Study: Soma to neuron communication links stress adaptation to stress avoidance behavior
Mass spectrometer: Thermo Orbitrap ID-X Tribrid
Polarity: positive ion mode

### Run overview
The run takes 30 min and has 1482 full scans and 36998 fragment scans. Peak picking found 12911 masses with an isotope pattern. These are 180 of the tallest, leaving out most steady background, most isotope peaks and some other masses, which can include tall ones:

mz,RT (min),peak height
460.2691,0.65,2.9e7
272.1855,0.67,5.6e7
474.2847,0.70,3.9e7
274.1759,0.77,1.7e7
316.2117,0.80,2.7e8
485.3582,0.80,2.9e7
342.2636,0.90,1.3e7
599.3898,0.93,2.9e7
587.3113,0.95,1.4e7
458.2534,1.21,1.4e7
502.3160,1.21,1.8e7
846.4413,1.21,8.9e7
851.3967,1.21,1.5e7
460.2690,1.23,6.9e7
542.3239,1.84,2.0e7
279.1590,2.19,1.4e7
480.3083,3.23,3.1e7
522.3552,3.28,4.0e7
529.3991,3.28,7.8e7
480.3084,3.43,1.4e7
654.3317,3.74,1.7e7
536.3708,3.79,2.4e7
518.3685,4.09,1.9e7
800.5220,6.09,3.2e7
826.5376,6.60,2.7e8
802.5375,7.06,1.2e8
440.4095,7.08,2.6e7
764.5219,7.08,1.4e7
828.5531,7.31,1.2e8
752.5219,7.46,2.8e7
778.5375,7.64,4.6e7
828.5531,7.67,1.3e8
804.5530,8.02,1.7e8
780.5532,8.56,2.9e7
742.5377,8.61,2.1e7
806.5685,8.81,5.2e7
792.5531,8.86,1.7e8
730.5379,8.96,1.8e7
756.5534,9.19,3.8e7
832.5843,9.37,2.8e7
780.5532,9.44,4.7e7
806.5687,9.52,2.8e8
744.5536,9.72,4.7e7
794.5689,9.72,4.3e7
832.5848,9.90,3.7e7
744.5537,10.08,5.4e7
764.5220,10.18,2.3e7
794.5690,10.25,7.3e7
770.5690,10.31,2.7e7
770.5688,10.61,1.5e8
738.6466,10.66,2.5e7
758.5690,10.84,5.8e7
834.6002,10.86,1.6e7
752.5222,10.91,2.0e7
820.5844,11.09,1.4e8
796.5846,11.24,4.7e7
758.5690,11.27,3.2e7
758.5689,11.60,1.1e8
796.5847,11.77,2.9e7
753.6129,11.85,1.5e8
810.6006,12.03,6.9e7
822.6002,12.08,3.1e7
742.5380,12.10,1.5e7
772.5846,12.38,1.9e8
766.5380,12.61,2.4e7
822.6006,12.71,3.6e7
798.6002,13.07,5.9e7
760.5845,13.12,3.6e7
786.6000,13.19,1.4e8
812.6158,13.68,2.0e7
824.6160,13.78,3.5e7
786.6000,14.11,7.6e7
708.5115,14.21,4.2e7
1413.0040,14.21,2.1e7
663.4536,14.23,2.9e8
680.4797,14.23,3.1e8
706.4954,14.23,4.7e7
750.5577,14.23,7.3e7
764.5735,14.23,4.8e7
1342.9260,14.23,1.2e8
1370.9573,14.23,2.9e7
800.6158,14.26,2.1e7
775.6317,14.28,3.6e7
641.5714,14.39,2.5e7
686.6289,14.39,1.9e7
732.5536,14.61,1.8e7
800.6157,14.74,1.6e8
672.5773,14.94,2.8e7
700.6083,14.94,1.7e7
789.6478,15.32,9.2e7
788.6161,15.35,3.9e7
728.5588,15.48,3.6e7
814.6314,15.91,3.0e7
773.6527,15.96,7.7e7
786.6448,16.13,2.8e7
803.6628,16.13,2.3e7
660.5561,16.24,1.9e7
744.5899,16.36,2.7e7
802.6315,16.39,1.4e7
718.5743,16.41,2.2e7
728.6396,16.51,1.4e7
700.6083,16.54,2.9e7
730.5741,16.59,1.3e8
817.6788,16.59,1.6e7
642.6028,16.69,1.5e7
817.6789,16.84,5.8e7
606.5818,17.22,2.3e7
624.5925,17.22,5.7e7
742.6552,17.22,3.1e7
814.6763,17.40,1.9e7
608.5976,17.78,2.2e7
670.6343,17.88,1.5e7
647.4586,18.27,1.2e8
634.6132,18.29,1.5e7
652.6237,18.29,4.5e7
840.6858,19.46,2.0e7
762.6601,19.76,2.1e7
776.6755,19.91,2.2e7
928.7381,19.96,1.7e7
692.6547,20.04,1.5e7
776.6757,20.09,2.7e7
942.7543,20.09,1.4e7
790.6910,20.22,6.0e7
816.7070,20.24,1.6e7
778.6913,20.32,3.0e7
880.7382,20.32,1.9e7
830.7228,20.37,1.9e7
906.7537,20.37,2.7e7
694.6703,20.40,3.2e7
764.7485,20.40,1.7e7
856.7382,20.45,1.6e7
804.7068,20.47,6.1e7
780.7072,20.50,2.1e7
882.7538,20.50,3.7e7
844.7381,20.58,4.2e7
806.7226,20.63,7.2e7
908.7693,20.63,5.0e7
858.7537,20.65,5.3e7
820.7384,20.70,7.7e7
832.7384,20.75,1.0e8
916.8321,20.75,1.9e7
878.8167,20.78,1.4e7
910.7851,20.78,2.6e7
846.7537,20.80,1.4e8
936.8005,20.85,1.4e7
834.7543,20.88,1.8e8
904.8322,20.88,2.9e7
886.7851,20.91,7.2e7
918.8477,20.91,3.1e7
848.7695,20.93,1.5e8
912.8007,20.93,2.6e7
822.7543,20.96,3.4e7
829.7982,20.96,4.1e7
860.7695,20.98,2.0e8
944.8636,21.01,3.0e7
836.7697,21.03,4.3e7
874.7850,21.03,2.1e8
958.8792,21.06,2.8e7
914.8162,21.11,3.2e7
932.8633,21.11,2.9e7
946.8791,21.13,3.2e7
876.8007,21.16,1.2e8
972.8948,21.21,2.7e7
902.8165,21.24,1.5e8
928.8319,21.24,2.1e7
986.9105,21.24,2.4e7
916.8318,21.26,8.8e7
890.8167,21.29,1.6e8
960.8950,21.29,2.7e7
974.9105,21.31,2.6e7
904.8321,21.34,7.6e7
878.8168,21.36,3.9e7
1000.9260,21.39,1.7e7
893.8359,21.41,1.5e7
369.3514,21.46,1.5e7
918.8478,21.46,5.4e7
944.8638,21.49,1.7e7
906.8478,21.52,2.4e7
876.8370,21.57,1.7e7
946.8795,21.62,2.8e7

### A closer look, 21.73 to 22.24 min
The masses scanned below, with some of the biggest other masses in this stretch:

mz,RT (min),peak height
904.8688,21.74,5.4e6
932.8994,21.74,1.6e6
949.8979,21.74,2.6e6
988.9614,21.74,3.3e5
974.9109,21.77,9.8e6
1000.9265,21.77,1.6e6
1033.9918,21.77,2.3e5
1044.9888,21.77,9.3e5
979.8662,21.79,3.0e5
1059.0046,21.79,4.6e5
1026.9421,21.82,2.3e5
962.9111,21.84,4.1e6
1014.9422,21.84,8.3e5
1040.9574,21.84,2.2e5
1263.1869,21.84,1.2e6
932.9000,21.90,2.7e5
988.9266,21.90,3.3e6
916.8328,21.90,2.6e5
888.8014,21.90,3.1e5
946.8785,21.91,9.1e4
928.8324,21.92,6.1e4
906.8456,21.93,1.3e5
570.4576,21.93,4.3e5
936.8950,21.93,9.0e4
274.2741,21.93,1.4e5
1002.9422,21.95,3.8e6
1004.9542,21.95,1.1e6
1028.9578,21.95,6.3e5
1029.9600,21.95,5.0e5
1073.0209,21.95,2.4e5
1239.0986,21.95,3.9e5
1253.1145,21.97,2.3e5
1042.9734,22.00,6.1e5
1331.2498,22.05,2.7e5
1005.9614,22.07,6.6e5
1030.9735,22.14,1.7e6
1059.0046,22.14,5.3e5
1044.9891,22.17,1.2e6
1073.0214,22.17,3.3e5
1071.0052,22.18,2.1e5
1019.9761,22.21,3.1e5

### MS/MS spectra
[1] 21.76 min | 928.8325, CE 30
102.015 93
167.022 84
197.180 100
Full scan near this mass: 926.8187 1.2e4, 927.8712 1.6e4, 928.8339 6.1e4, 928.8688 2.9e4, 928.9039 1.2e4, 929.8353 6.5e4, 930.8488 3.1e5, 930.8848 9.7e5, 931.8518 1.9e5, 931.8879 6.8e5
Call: Ion formula probably C59H110NO6+. A better scan would help confirm this.

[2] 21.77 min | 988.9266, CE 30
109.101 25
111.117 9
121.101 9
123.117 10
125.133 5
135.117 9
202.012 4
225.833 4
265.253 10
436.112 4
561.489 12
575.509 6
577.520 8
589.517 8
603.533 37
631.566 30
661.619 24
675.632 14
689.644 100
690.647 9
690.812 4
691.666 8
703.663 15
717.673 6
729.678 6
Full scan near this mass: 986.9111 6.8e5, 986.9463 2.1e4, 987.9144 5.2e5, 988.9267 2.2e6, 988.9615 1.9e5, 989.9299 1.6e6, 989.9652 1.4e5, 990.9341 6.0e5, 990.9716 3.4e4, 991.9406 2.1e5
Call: Level 3: TG 60:2 | C63H118O6 | [M+NH4]+.
Peak assignments:
- m/z 109.101 C8H13+
- m/z 111.117 C8H15+
- m/z 121.101 C9H13+
- m/z 123.117 C9H15+
- m/z 125.133 C9H17+
- m/z 135.117 C10H15+
- m/z 265.253 C18H33O+
- m/z 589.517 C38H69O4+
- m/z 603.533 C39H71O4+
- m/z 631.566 C41H75O4+
- m/z 689.644 C45H85O4+
- m/z 717.673 C47H89O4+

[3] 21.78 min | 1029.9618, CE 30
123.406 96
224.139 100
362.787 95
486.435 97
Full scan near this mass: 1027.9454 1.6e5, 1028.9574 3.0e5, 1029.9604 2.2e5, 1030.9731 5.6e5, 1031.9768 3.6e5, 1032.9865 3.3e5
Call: Ion formula probably C66H126NO6+. The selected precursor is its M+1 isotope peak.

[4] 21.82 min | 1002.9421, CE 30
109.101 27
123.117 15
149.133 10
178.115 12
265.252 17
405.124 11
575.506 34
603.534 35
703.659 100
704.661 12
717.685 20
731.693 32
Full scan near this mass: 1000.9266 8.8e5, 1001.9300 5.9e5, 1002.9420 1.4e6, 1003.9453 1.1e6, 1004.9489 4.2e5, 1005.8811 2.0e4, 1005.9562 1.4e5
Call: Lipid: TG 61:2 (C64H120O6, [M+NH4]+).
Peak assignments:
- m/z 109.101 C8H13+
- m/z 123.117 C9H15+
- m/z 149.133 C11H17+
- m/z 265.252 C18H33O+
- m/z 603.534 C39H71O4+
- m/z 703.659 C46H87O4+

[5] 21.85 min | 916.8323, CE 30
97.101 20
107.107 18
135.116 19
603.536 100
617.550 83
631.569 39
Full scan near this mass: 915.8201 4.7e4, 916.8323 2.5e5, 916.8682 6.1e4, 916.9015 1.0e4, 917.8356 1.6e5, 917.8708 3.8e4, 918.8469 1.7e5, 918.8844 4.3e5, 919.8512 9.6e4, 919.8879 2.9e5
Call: triacylglycerol; TG 55:3; C58H106O6; [M+NH4]+.
Peak assignments:
- m/z 97.101 C7H13+
- m/z 135.116 C10H15+
- m/z 617.550 C40H73O4+

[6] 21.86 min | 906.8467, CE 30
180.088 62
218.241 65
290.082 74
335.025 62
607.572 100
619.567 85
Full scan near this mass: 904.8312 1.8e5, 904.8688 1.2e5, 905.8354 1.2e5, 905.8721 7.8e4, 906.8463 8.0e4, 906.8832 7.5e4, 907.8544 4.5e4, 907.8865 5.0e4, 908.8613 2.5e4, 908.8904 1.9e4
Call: Ion formula probably C57H112NO6+. A better scan would help confirm this.

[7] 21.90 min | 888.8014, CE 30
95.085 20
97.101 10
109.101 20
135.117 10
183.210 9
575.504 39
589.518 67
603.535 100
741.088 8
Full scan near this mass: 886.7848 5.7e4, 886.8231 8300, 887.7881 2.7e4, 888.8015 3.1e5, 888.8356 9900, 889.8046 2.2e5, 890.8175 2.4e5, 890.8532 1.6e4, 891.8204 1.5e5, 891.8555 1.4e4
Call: Lipid: TG 53:3 (C56H102O6, [M+NH4]+).
Peak assignments:
- m/z 95.085 C7H11+
- m/z 97.101 C7H13+
- m/z 109.101 C8H13+
- m/z 135.117 C10H15+
- m/z 183.210 C13H27+
- m/z 575.504 C37H67O4+
- m/z 589.518 C38H69O4+
- m/z 603.535 C39H71O4+

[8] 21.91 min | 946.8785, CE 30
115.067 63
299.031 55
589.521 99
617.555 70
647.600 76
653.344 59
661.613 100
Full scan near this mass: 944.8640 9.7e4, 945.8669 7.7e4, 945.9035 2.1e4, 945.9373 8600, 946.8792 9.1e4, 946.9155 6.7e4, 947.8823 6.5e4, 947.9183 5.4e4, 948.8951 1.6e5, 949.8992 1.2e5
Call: Ion formula probably C60H116NO6+.

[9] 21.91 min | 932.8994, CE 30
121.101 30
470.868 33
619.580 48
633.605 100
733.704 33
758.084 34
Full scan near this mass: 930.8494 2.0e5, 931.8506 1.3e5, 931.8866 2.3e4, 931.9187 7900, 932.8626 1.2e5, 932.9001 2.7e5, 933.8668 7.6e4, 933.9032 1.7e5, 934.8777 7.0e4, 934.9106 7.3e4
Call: Ion formula probably C60H118NO5+. (p = 0.50).
Peak assignments:
- m/z 121.101 C9H13+
- m/z 733.704 C48H93O4+

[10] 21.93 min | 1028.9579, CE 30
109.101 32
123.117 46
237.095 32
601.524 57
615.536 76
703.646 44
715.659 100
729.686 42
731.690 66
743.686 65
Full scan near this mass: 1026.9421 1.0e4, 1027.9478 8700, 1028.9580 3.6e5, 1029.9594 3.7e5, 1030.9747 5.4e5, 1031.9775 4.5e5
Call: Composition C66H126NO6+; not identified further. (p = 0.96). Likely class: Glycerolipids.
Peak assignments:
- m/z 109.101 C8H13+
- m/z 123.117 C9H15+
- m/z 703.646 C45H85NO4+•
- m/z 715.659 C47H87O4+
- m/z 731.690 C48H91O4+

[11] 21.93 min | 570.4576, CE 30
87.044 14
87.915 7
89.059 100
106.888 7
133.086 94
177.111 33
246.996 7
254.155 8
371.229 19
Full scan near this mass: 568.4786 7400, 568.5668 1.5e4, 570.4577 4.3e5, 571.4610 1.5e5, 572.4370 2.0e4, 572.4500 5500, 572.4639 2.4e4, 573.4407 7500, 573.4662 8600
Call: Ion C29H64NO9+, likely [M+NH4]+ of C29H60O9; structure open. (p = 0.95). Likely class: Organooxygen compounds.
Peak assignments:
- m/z 87.044 C4H7O2+
- m/z 89.059 C4H9O2+
- m/z 133.086 C6H13O3+
- m/z 177.111 C8H17O4+
Chance of each structure for C29H60O9 [M+NH4]+:
- CCCCCCCCCCCC(C)OCCOCCOCCOCCOCCOCCOCCOCCO (26%)
- CCCCCCCCCCCCCOCCOCCOCCOCCOCCOCCOCCOCCO (14%)
- CCCCCCCCCCC(CC)OCCOCCOCCOCCOCCOCCOCCOCCO (in silico) (4%)
- CCCCCCC(CCCCCC)OCCOCCOCCOCCOCCOCCOCCOCCO (in silico) (3%)
- not listed (53%)

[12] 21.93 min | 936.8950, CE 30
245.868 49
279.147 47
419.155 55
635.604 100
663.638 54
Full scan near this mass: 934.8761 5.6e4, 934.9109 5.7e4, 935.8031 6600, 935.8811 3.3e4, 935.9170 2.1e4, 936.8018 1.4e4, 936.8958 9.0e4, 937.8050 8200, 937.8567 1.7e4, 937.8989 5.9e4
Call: Ion formula probably C59H118NO6+.

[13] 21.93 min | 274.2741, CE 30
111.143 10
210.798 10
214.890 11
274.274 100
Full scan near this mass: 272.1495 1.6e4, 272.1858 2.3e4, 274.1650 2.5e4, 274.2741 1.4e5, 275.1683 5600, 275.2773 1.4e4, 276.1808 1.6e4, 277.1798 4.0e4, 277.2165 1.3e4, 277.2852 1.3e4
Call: Ion formula probably C16H36NO2+. This ion alone may not settle the call.

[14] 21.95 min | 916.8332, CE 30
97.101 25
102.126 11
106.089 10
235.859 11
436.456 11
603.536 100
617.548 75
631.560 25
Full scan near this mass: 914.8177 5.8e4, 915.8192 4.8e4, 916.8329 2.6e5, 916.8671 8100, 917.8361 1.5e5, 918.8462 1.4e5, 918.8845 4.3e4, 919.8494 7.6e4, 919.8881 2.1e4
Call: Composition C58H110NO6+; not identified further.

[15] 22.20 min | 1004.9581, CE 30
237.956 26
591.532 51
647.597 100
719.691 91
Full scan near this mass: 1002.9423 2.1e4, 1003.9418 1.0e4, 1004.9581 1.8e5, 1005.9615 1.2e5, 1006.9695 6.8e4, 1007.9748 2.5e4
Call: Ion formula probably C64H126NO6+.
Peak assignments:
- m/z 647.597 C42H79O4+
- m/z 719.691 C47H91O4+

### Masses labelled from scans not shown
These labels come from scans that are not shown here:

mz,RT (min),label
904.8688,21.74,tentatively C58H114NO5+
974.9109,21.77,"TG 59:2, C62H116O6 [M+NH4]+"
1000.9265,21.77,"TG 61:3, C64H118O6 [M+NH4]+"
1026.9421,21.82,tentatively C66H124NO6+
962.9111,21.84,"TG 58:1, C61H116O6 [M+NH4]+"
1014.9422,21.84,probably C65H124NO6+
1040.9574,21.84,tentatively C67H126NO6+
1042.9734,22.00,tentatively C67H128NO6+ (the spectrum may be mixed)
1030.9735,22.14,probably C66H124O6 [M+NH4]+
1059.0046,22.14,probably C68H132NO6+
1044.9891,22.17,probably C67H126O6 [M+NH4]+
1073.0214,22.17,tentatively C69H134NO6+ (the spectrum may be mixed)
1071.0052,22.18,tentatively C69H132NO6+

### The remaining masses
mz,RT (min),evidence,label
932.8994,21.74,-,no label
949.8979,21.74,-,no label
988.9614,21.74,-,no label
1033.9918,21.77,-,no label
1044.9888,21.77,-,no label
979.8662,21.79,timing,probably [M+Na]+ of the molecule that gives 974.9109 (TG 59:2)
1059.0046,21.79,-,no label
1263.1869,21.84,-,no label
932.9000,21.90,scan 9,tentatively C60H118NO5+
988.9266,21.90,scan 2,"TG 60:2, C63H118O6 [M+NH4]+"
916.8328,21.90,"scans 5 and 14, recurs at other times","TG 55:3, C58H106O6 [M+NH4]+ (perhaps background, or a peak's tail)"
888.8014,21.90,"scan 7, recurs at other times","TG 53:3, C56H102O6 [M+NH4]+ (perhaps background, or a peak's tail)"
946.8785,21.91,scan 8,tentatively C60H116NO6+
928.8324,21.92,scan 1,tentatively C59H110NO6+
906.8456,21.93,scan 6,tentatively C57H112NO6+
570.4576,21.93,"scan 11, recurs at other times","probably C29H60O9 [M+NH4]+ (perhaps background, or a peak's tail)"
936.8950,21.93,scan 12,tentatively C59H118NO6+
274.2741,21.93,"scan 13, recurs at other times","tentatively C16H36NO2+ (perhaps background, or a peak's tail)"
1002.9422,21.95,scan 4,"TG 61:2, C64H120O6 [M+NH4]+"
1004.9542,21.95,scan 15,tentatively C64H126NO6+
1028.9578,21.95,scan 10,C66H126NO6+
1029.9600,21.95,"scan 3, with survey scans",probably an isotope peak of 1028.9578
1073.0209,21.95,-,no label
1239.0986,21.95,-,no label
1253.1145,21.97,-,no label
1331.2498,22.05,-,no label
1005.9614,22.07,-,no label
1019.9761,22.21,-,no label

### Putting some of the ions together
- At 21.77 min, 2 masses probably come from one molecule, TG 59:2 (C62H116O6): 974.9109 [M+NH4]+ and 979.8662 [M+Na]+.